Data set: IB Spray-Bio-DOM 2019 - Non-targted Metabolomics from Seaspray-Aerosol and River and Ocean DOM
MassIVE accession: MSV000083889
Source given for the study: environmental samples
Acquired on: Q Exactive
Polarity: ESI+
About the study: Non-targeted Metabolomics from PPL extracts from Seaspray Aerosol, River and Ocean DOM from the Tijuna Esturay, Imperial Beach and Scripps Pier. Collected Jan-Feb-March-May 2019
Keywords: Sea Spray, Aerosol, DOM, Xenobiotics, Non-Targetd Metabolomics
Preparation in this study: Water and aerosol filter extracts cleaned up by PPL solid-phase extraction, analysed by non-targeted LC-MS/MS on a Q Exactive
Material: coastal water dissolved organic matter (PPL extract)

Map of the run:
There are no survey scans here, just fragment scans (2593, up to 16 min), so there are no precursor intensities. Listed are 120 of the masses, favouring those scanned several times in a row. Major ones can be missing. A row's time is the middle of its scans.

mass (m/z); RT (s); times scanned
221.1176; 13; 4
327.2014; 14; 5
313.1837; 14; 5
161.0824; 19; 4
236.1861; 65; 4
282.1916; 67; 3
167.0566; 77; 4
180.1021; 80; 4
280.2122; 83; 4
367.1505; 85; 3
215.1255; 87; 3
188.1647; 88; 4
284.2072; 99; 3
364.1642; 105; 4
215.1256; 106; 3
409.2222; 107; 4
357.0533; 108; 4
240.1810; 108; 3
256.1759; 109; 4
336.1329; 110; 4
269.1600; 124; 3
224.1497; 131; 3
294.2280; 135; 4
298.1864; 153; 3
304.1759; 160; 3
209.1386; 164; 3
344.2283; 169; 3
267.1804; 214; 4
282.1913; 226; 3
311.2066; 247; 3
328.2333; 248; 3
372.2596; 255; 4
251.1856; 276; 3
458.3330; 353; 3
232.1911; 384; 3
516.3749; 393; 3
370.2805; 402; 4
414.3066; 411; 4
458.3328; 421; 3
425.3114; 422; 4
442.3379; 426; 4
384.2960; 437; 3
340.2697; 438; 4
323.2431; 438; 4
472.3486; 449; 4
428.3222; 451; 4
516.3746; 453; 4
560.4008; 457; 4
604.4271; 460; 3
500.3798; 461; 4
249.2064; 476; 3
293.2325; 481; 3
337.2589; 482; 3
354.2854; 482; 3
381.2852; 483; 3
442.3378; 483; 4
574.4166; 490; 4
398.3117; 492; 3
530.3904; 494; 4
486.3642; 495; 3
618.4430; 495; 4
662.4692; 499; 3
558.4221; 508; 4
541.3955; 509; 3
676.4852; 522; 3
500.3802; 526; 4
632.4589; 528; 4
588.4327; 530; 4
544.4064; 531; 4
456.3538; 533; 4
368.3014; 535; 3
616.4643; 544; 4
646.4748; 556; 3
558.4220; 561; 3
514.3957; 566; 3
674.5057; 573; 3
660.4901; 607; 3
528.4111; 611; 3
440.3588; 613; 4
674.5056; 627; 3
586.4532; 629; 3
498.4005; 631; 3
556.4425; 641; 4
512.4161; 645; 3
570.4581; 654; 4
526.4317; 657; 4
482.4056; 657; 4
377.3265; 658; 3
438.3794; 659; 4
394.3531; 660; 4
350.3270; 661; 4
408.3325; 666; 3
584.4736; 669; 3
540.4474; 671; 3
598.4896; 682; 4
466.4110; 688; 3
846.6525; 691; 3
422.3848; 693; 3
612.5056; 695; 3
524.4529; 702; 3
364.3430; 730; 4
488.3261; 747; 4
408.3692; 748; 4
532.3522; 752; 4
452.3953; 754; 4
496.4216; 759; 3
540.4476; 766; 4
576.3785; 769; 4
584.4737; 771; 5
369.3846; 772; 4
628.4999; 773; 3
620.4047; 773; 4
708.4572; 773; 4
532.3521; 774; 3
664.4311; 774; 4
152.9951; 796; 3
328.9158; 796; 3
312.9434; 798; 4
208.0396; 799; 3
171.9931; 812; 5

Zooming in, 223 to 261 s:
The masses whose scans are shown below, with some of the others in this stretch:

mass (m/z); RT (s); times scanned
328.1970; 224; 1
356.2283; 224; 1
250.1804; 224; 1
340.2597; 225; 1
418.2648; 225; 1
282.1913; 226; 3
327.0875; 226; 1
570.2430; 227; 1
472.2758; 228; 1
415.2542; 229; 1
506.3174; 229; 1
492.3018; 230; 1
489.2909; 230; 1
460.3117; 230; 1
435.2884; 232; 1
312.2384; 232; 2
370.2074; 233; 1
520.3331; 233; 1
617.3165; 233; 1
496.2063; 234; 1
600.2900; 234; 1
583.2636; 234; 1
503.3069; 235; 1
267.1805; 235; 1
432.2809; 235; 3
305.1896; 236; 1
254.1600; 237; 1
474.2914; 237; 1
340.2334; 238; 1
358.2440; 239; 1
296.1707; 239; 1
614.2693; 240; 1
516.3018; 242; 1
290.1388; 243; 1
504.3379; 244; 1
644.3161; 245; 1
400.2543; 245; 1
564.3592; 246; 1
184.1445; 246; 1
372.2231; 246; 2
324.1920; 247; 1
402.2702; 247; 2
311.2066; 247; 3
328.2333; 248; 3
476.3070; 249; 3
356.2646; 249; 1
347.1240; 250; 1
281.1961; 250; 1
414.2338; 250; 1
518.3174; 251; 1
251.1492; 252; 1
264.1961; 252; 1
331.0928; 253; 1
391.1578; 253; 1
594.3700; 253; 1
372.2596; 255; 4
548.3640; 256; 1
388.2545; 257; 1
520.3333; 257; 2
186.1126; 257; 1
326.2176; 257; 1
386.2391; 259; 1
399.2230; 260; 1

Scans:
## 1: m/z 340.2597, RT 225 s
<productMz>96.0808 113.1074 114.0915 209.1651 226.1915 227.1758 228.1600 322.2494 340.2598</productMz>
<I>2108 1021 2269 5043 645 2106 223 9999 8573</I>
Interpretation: Likely O=C1CCCCCNC(=O)CCCCCNC(=O)CCCCCN1 (C18H33N3O3, [M+H]+). Estimated probability 0.75. Likely class: Lactams.
Structure candidates for C18H33N3O3 [M+H]+, most likely first: 75% O=C1CCCCCNC(=O)CCCCCNC(=O)CCCCCN1 | 25% something else
Annotated peaks: 96.0808 C6H10N+ | 113.1074 C6H13N2+ | 114.0915 C6H12NO+ | 209.1651 C12H21N2O+ | 226.1915 C12H24N3O+ | 227.1758 C12H23N2O2+ | 322.2494 C18H32N3O2+ (loss of H2O) | 340.2598 C18H34N3O3+ precursor

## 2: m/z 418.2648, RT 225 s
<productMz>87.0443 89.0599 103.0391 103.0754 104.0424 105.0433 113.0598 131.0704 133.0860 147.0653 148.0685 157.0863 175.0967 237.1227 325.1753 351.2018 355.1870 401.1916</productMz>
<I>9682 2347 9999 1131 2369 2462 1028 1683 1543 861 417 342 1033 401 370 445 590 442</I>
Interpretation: Ion C17H40NO10+, likely [M+NH4]+ of C17H36O10; structure open. A better scan would help confirm this. Estimated probability 0.76.
Annotated peaks: 87.0443 C4H7O2+ | 89.0599 C4H9O2+ | 103.0391 C4H7O3+ | 103.0754 C5H11O2+ | 113.0598 C6H9O2+ | 131.0704 C6H11O3+ | 147.0653 C6H11O4+ | 175.0967 C8H15O4+ | 351.2018 C16H31O8+

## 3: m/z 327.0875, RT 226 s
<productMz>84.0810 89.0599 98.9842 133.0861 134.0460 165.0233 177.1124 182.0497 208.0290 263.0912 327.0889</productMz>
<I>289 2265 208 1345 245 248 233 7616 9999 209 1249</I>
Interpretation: [M+H]+ of C11H14N6O4S; best candidate, uncertain: CSc1nc(NC(=O)NC(C(=O)O)C(C)O)c2[nH]cnc2n1. Estimated probability 0.53.
Structure candidates for C11H14N6O4S [M+H]+, most likely first: 53% CSc1nc(NC(=O)NC(C(=O)O)C(C)O)c2[nH]cnc2n1 | 47% something else
Annotated peaks: 89.0599 C4H9O2+ | 182.0497 C6H8N5S+ | 208.0290 C7H6N5OS+ | 327.0889 C11H15N6O4S+ precursor

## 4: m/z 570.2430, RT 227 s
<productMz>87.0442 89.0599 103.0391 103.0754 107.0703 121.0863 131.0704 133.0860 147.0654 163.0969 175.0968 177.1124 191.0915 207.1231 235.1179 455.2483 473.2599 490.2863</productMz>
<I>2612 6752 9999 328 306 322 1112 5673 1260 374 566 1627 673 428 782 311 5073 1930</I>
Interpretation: Precursor loses SO3 to 490.2863. Small ions: 147.0654 C6H11O4+, 131.0704 C6H11O3+, 103.0391 C4H7O3+, 89.0599 C4H9O2+, 87.0442 C4H7O2+. Candidate ion formulas, none certain: C20H44NO15S+, score 0.18. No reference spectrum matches.

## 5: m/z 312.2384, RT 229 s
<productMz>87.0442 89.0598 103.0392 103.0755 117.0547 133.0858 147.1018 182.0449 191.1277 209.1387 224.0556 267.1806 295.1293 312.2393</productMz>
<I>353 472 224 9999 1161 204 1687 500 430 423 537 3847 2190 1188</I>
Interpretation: Ion C14H34NO6+, likely [M+NH4]+ of C14H30O6; structure open. Estimated probability 0.75. Likely class: Organooxygen compounds.
Annotated peaks: 89.0598 C4H9O2+ | 103.0755 C5H11O2+ | 117.0547 C5H9O3+ | 147.1018 C7H15O3+ | 209.1387 C9H21O5+ | 267.1806 C12H27O6+ (loss of C2H7N) | 312.2393 C14H34NO6+ precursor

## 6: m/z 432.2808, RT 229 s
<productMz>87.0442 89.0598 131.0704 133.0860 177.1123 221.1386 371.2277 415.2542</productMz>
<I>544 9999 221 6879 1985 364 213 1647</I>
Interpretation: Likely Nonaethylene glycol, OCCOCCOCCOCCOCCOCCOCCOCCOCCO (C18H38O10, [M+NH4]+). Estimated probability 0.72. Likely class: Organooxygen compounds.
Structure candidates for C18H38O10 [M+NH4]+, most likely first: 72% Nonaethylene glycol, OCCOCCOCCOCCOCCOCCOCCOCCOCCO | 28% something else
Annotated peaks: 87.0442 C4H7O2+ | 89.0598 C4H9O2+ (piece *CCOCCO) | 177.1123 C8H17O4+ (piece *CCOCCOCCOCCO) | 415.2542 C18H39O10+ (loss of NH3)

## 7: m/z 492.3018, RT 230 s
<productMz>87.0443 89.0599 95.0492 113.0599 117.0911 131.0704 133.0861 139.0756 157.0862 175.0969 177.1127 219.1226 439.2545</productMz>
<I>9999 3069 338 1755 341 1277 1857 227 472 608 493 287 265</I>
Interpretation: Tentatively OCCOCCOCCOCCOCCOOCCOCCOCCOCCOCCO or a related isomer (C20H42O12, [M+NH4]+). Estimated probability 0.52. Likely class: Organooxygen compounds.
Structure candidates for C20H42O12 [M+NH4]+, most likely first: 20% OCCOCCOCCOCCOCCOOCCOCCOCCOCCOCCO | 80% something else
Annotated peaks: 87.0443 C4H7O2+ | 89.0599 C4H9O2+ | 113.0599 C6H9O2+ | 131.0704 C6H11O3+ | 157.0862 C8H13O3+ | 175.0969 C8H15O4+ | 177.1127 C8H17O4+

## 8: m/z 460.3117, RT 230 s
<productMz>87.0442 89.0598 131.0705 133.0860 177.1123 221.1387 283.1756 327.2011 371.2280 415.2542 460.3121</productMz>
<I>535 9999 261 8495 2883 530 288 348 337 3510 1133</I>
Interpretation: [M+NH4]+ of C20H42O10; best candidate, uncertain: PEG-10EO, CCOCCOCCOCCOCCOCCOCCOCCOCCOCCO. Estimated probability 0.55. Likely class: Organooxygen compounds.
Structure candidates for C20H42O10 [M+NH4]+, most likely first: 55% PEG-10EO, CCOCCOCCOCCOCCOCCOCCOCCOCCOCCO | 45% something else
Annotated peaks: 87.0442 C4H7O2+ | 89.0598 C4H9O2+ | 177.1123 C8H17O4+ | 221.1387 C10H21O5+ | 415.2542 C18H39O10+ (loss of C2H7N) | 460.3121 C20H46NO10+ precursor

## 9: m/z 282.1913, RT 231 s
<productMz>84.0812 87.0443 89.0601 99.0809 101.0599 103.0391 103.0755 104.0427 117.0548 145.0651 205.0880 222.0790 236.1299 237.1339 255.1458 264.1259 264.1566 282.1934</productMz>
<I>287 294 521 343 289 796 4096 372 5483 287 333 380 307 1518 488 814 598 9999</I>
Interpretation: Precursor loses C2H7N to 237.1339. Candidate ion formulas, none certain: C12H28NO6+, score 0.74. Under C12H28NO6+: assigned product ions: 237.1339 C10H21O6+, 145.0651 C10H9O+, 117.0548 C5H9O3+, 103.0755 C5H11O2+, 103.0391 C4H7O3+, 101.0599 C5H9O2+, 99.0809 C6H11O+, 89.0601 C4H9O2+, 87.0443 C4H7O2+. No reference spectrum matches.

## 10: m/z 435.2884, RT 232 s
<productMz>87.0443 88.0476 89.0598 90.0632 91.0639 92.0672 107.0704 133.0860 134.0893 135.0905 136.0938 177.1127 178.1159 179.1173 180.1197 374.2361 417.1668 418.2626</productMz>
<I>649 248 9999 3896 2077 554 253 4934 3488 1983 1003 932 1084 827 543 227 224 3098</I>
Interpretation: Precursor loses NH3 to 418.2626. Small ions: 89.0598 C4H9O2+, 87.0443 C4H7O2+. Formula: undetermined. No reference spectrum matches.

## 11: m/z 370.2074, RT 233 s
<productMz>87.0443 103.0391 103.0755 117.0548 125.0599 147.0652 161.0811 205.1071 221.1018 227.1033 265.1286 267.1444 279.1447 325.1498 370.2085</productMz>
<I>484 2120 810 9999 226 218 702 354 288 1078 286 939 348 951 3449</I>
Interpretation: Ion C15H32NO9+, likely [M+NH4]+ of C15H28O9; structure open. Estimated probability 0.81.
Structure candidates for C15H28O9 [M+NH4]+, most likely first: 21% COC(=O)CCOCCOCCOCCOCCOCC(=O)OC | 13% COC(=O)CCOCCOCCOCCOCCOCCC(=O)O | 66% something else
Annotated peaks: 87.0443 C4H7O2+ | 103.0391 C4H7O3+ | 103.0755 C5H11O2+ | 117.0548 C5H9O3+ | 161.0811 C7H13O4+ | 267.1444 C11H23O7+ | 325.1498 C13H25O9+ (loss of C2H7N) | 370.2085 C15H32NO9+ precursor

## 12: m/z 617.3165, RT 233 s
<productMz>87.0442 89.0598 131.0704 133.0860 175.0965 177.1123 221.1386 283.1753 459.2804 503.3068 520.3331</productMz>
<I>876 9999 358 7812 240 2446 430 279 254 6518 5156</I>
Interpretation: Tentative composition C22H53N2O15S+. Another ion of the same compound would help confirm this. Estimated probability 0.78.
Annotated peaks: 87.0442 C4H7O2+ | 89.0598 C4H9O2+ | 177.1123 C8H17O4+ | 221.1386 C10H21O5+

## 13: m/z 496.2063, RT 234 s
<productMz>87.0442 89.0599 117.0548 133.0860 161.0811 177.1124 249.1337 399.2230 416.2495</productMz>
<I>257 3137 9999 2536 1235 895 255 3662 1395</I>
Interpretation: Precursor loses SO3 to 416.2495. Small ions: 161.0811 C7H13O4+, 117.0548 C5H9O3+, 89.0599 C4H9O2+. Candidate ion formulas, none certain: C17H38NO13S+, score 0.09. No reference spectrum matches.

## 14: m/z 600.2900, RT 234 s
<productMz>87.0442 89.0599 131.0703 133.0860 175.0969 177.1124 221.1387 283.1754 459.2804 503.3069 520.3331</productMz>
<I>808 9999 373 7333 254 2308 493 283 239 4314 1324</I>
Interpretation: [M+NH4]+ of C22H46O15S; best candidate, uncertain: O=S(=O)(O)OCCOCCOCCOCCOCCOCCOCCOCCOCCOCCOCCO. Estimated probability 0.67.
Structure candidates for C22H46O15S [M+NH4]+, most likely first: 67% O=S(=O)(O)OCCOCCOCCOCCOCCOCCOCCOCCOCCOCCOCCO | 33% something else
Annotated peaks: 87.0442 C4H7O2+ | 89.0599 C4H9O2+ | 177.1124 C8H17O4+ | 221.1387 C10H21O5+ | 503.3069 C22H47O12+ (loss of H3NO3S)

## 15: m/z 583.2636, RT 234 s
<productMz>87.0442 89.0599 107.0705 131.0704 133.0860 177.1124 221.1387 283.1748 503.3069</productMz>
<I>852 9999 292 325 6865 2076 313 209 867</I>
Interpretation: Comes out with scan 14, and together they fit one molecule, C22H46O15S, as [M+NH4]+ there and [M+H]+ here. [M+H]+ of C22H46O15S; best candidate, uncertain: O=S(=O)(O)OCCOCCOCCOCCOCCOCCOCCOCCOCCOCCOCCO. Estimated probability 0.52. Likely class: Organic sulfuric acids and derivatives.
Structure candidates for C22H46O15S [M+H]+, most likely first: 52% O=S(=O)(O)OCCOCCOCCOCCOCCOCCOCCOCCOCCOCCOCCO | 48% something else
Annotated peaks: 87.0442 C4H7O2+ | 89.0599 C4H9O2+ | 177.1124 C8H17O4+ | 503.3069 C22H47O12+ (loss of SO3)

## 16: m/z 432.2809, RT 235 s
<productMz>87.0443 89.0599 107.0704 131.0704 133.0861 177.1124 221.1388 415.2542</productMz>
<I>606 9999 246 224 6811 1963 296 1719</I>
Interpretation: Likely Nonaethylene glycol, OCCOCCOCCOCCOCCOCCOCCOCCOCCO (C18H38O10, [M+NH4]+). Estimated probability 0.72. Likely class: Organooxygen compounds.
Structure candidates for C18H38O10 [M+NH4]+, most likely first: 72% Nonaethylene glycol, OCCOCCOCCOCCOCCOCCOCCOCCOCCO | 28% something else
Annotated peaks: 87.0443 C4H7O2+ | 89.0599 C4H9O2+ (piece *CCOCCO) | 177.1124 C8H17O4+ (piece *CCOCCOCCOCCO) | 415.2542 C18H39O10+ (loss of NH3)

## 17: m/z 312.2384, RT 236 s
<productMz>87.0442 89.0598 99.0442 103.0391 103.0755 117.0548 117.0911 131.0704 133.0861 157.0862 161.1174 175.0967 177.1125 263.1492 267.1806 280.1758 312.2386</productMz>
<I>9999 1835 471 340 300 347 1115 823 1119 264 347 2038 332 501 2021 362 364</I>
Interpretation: Ion C14H34NO6+, likely [M+NH4]+ of C14H30O6; structure open. Estimated probability 0.75.
Annotated peaks: 87.0442 C4H7O2+ | 89.0598 C4H9O2+ | 99.0442 C5H7O2+ | 117.0911 C6H13O2+ | 131.0704 C6H11O3+ | 267.1806 C12H27O6+ (loss of C2H7N) | 312.2386 C14H34NO6+ precursor

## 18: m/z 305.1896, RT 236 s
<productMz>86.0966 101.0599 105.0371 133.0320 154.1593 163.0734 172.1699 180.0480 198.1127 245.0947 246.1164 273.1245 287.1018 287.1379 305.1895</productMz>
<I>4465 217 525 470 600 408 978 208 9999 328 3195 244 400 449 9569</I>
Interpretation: Precursor loses C3H9N to 246.1164. Small ions: 172.1699 C10H22NO+, 154.1593 C10H20N+, 86.0966 C5H12N+. Candidate ion formulas, none certain: C14H29N2O3S+, score 0.30. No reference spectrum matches.

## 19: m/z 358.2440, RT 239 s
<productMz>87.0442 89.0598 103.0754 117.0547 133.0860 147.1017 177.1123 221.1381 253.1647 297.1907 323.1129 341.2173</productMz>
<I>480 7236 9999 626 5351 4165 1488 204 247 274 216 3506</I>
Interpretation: Likely COCCOCCOCCOCCOCCOCCOCCO (C15H32O8, [M+NH4]+). Estimated probability 0.76. Likely class: Organooxygen compounds.
Structure candidates for C15H32O8 [M+NH4]+, most likely first: 76% COCCOCCOCCOCCOCCOCCOCCO | 24% something else
Annotated peaks: 87.0442 C4H7O2+ | 89.0598 C4H9O2+ | 103.0754 C5H11O2+ (piece *CCOCCOC) | 117.0547 C5H9O3+ | 147.1017 C7H15O3+ (piece *CCOCCOCCOC) | 177.1123 C8H17O4+ | 341.2173 C15H33O8+ (loss of NH3)

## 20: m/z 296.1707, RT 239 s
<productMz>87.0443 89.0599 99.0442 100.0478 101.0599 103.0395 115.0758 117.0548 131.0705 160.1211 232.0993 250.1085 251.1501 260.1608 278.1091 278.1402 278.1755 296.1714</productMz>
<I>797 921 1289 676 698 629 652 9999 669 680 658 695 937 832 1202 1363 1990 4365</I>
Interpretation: Ion C12H26NO7+, likely [M+NH4]+ of C12H22O7; structure open. Estimated probability 0.83.
Annotated peaks: 87.0443 C4H7O2+ | 89.0599 C4H9O2+ | 99.0442 C5H7O2+ | 101.0599 C5H9O2+ | 103.0395 C4H7O3+ | 115.0758 C6H11O2+ | 117.0548 C5H9O3+ | 131.0705 C6H11O3+ | 251.1501 C11H23O6+ (loss of CH3NO) | 296.1714 C12H26NO7+ precursor

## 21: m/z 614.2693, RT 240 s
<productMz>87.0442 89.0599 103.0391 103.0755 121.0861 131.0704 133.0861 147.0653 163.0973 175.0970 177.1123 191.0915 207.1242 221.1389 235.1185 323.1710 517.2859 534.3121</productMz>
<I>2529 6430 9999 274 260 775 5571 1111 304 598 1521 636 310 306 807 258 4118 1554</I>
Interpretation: Precursor loses SO3 to 534.3121. Small ions: 147.0653 C6H11O4+, 131.0704 C6H11O3+, 103.0391 C4H7O3+, 89.0599 C4H9O2+, 87.0442 C4H7O2+. Candidate ion formulas, none certain: C22H48NO16S+, score 0.16. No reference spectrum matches.

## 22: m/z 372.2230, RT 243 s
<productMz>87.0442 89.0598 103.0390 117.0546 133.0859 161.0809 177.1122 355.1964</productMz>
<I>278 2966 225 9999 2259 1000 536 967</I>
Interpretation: Likely COC(=O)COCCOCCOCCOCCOCCOCCO (C15H30O9, [M+NH4]+). Estimated probability 0.73. Likely class: Carboxylic acids and derivatives.
Structure candidates for C15H30O9 [M+NH4]+, most likely first: 73% COC(=O)COCCOCCOCCOCCOCCOCCO | 5% O=C(O)CCOCCOCCOCCOCCOCCOCCO | 22% something else
Annotated peaks: 89.0598 C4H9O2+ (piece *CCOCCO) | 117.0546 C5H9O3+ | 161.0809 C7H13O4+ | 177.1122 C8H17O4+ (piece *CCOCCOCCOCCO) | 355.1964 C15H31O9+ (loss of NH3)

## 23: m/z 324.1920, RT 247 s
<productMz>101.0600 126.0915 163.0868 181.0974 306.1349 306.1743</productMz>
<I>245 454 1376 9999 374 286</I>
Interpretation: Tentative composition C16H26N3O4+. Another ion of the same compound would help confirm this. Estimated probability 0.73.
Annotated peaks: 126.0915 C7H12NO+ | 163.0868 C9H11N2O+ | 181.0974 C9H13N2O2+

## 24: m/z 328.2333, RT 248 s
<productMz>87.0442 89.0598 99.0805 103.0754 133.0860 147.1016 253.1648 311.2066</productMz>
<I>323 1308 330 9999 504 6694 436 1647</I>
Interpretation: Tentatively COCCOCCOCCOCCOCCOCCOC or a related isomer (C14H30O7, [M+NH4]+). Estimated probability 0.51. Likely class: Organooxygen compounds.
Structure candidates for C14H30O7 [M+NH4]+, most likely first: 32% COCCOCCOCCOCCOCCOCCOC | 6% COCCOCCOCCOCCCOCCOCCO | 5% OCCOCCOCCCOCCCOCCOCCO | 57% something else
Annotated peaks: 89.0598 C4H9O2+ | 103.0754 C5H11O2+ | 147.1016 C7H15O3+ | 253.1648 C11H25O6+ (loss of C3H9NO) | 311.2066 C14H31O7+ (loss of NH3)

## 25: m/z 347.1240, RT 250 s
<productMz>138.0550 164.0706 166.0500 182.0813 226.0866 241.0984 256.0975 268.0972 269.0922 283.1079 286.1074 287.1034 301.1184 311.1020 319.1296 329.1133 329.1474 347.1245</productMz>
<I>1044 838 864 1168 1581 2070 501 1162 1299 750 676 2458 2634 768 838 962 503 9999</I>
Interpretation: Ion C17H19N2O6+, likely [M+H]+ of C17H18N2O6; structure open. Estimated probability 0.80.
Annotated peaks: 138.0550 C7H8NO2+ | 164.0706 C9H10NO2+ | 166.0500 C8H8NO3+ | 182.0813 C9H12NO3+ | 226.0866 C14H12NO2+ | 241.0984 C14H13N2O2+ | 256.0975 C15H14NO3+ (loss of C2H5NO3) | 268.0972 C16H14NO3+ (loss of CH5NO3) | 269.0922 C15H13N2O3+ (loss of C2H6O3) | 283.1079 C16H15N2O3+ (loss of CH2O2 + H2O) | 286.1074 C16H16NO4+ (loss of CH3NO2) | 287.1034 C15H15N2O4+ (loss of C2H4O2) | 301.1184 C16H17N2O4+ (loss of CH2O2) | 319.1296 C16H19N2O5+ (loss of CO) | 329.1133 C17H17N2O5+ (loss of H2O) | 347.1245 C17H19N2O6+ precursor

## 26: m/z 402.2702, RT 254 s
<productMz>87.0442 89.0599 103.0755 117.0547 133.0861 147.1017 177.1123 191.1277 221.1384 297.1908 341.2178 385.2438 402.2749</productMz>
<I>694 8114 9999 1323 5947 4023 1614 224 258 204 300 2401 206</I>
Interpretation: Likely COCCOCCOCCOCCOCCOCCOCCOCCO (C17H36O9, [M+NH4]+). Estimated probability 0.77. Likely class: Organooxygen compounds.
Structure candidates for C17H36O9 [M+NH4]+, most likely first: 77% COCCOCCOCCOCCOCCOCCOCCOCCO | 23% something else
Annotated peaks: 87.0442 C4H7O2+ | 89.0599 C4H9O2+ | 103.0755 C5H11O2+ (piece *CCOCCOC) | 117.0547 C5H9O3+ | 147.1017 C7H15O3+ (piece *CCOCCOCCOC) | 177.1123 C8H17O4+ | 385.2438 C17H37O9+ (loss of NH3) | 402.2749 C17H40NO9+ precursor

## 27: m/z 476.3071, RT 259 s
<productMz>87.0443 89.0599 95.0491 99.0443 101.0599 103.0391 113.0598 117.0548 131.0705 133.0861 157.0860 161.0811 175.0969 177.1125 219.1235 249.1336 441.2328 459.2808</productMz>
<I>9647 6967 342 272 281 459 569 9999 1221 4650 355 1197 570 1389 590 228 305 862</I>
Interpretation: Likely decaethylene glycol, OCCOCCOCCOCCOCCOCCOCCOCCOCCOCCO or a close isomer (C20H42O11, [M+NH4]+). Estimated probability 0.75. Likely class: Organooxygen compounds.
Annotated peaks: 87.0443 C4H7O2+ | 89.0599 C4H9O2+ | 103.0391 C4H7O3+ | 113.0598 C6H9O2+ | 117.0548 C5H9O3+ | 131.0705 C6H11O3+ | 161.0811 C7H13O4+ | 175.0969 C8H15O4+ | 177.1125 C8H17O4+ | 219.1235 C10H19O5+ | 459.2808 C20H43O11+ (loss of NH3)

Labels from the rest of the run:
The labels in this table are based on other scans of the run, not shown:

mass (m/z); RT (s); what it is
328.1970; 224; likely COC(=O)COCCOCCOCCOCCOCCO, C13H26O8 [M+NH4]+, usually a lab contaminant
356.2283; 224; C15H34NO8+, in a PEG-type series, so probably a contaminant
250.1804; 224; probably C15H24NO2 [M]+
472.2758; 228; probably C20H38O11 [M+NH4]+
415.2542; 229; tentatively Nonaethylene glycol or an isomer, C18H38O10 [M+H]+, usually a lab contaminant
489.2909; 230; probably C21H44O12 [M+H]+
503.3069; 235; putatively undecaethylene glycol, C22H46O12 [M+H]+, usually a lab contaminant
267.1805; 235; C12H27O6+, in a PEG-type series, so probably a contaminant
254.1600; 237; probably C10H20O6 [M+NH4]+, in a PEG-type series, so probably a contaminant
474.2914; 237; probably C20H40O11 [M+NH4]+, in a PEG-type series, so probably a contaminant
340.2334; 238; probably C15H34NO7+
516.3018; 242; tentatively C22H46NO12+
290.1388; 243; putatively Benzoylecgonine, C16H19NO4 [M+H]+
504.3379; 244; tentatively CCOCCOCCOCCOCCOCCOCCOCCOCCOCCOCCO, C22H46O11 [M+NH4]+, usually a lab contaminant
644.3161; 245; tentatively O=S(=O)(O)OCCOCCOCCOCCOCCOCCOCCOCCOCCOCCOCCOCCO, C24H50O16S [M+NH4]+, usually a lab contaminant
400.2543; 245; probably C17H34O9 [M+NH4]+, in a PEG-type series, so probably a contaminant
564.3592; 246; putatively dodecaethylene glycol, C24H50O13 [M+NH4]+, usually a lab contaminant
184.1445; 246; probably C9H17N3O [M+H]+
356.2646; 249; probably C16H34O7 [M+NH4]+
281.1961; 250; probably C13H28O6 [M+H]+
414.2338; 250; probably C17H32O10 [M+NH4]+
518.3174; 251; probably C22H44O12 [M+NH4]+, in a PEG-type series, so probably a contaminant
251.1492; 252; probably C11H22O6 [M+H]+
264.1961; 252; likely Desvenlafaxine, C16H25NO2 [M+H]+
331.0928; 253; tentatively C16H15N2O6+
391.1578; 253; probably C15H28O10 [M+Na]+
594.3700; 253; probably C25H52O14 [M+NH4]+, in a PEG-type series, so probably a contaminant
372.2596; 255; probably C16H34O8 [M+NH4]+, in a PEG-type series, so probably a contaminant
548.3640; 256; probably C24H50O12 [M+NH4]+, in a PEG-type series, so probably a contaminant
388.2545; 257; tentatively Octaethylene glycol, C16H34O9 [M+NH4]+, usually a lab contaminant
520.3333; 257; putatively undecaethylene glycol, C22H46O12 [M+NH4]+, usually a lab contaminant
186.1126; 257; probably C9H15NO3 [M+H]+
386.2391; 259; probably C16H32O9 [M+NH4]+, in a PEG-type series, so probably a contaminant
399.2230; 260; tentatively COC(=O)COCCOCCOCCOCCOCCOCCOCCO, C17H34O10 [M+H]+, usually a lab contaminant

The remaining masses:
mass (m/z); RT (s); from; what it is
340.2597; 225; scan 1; likely O=C1CCCCCNC(=O)CCCCCNC(=O)CCCCCN1, C18H33N3O3 [M+H]+, usually a lab contaminant
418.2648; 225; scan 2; probably C17H36O10 [M+NH4]+, in a PEG-type series, so probably a contaminant
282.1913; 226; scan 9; unknown
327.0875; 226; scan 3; tentatively CSc1nc(NC(=O)NC(C(=O)O)C(C)O)c2[nH]cnc2n1, C11H14N6O4S [M+H]+
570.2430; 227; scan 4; unknown
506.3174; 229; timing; probably [M+NH4]+ of the molecule that gives 489.2909 (C21H44O12)
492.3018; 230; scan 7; tentatively OCCOCCOCCOCCOCCOOCCOCCOCCOCCOCCO or an isomer, C20H42O12 [M+NH4]+, usually a lab contaminant
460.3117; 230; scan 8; tentatively PEG-10EO, C20H42O10 [M+NH4]+, usually a lab contaminant
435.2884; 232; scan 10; unknown
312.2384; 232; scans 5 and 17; probably C14H30O6 [M+NH4]+
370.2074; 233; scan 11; probably C15H28O9 [M+NH4]+
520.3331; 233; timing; probably [M+NH4]+ of the molecule that gives 503.3069 (putatively undecaethylene glycol), usually a lab contaminant
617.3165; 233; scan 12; tentatively C22H53N2O15S+
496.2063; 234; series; likely an ethoxylated polymer, one of a series with steps of C2H4O
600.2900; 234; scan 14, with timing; probably [M+NH4]+ of the molecule that gives 583.2636 (tentatively O=S(=O)(O)OCCOCCOCCOCCOCCOCCOCCOCCOCCOCCOCCO), usually a lab contaminant
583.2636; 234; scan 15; tentatively O=S(=O)(O)OCCOCCOCCOCCOCCOCCOCCOCCOCCOCCOCCO, C22H46O15S [M+H]+, usually a lab contaminant
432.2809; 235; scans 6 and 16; likely Nonaethylene glycol, C18H38O10 [M+NH4]+, usually a lab contaminant
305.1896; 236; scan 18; unknown
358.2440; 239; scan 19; likely COCCOCCOCCOCCOCCOCCOCCO, C15H32O8 [M+NH4]+, usually a lab contaminant
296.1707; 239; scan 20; probably C12H22O7 [M+NH4]+, in a PEG-type series, so probably a contaminant
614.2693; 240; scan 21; unknown
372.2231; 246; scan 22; likely COC(=O)COCCOCCOCCOCCOCCOCCO, C15H30O9 [M+NH4]+, usually a lab contaminant
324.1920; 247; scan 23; tentatively C16H26N3O4+
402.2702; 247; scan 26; likely COCCOCCOCCOCCOCCOCCOCCOCCO, C17H36O9 [M+NH4]+, usually a lab contaminant
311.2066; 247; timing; probably [M+H]+ of the molecule that gives 328.2333 (tentatively COCCOCCOCCOCCOCCOCCOC or an isomer), usually a lab contaminant
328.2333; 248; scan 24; tentatively COCCOCCOCCOCCOCCOCCOC or an isomer, C14H30O7 [M+NH4]+, usually a lab contaminant
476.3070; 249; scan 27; likely decaethylene glycol or an isomer, C20H42O11 [M+NH4]+, usually a lab contaminant
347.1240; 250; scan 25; probably C17H18N2O6 [M+H]+
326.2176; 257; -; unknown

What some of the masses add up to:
- At 230 s, 2 masses probably come from one molecule, C21H44O12: 489.2909 [M+H]+ and 506.3174 [M+NH4]+.
- At 234 s, 2 masses probably come from one molecule, tentatively O=S(=O)(O)OCCOCCOCCOCCOCCOCCOCCOCCOCCOCCOCCO (C22H46O15S), usually a lab contaminant: 583.2636 [M+H]+ and 600.2900 [M+NH4]+.
- At 235 s, 2 masses probably come from one molecule, putatively undecaethylene glycol (C22H46O12), usually a lab contaminant: 503.3069 [M+H]+ and 520.3331 [M+NH4]+.
- At 248 s, 2 masses probably come from one molecule, tentatively COCCOCCOCCOCCOCCOCCOC or an isomer (C14H30O7), usually a lab contaminant: 328.2333 [M+NH4]+ and 311.2066 [M+H]+.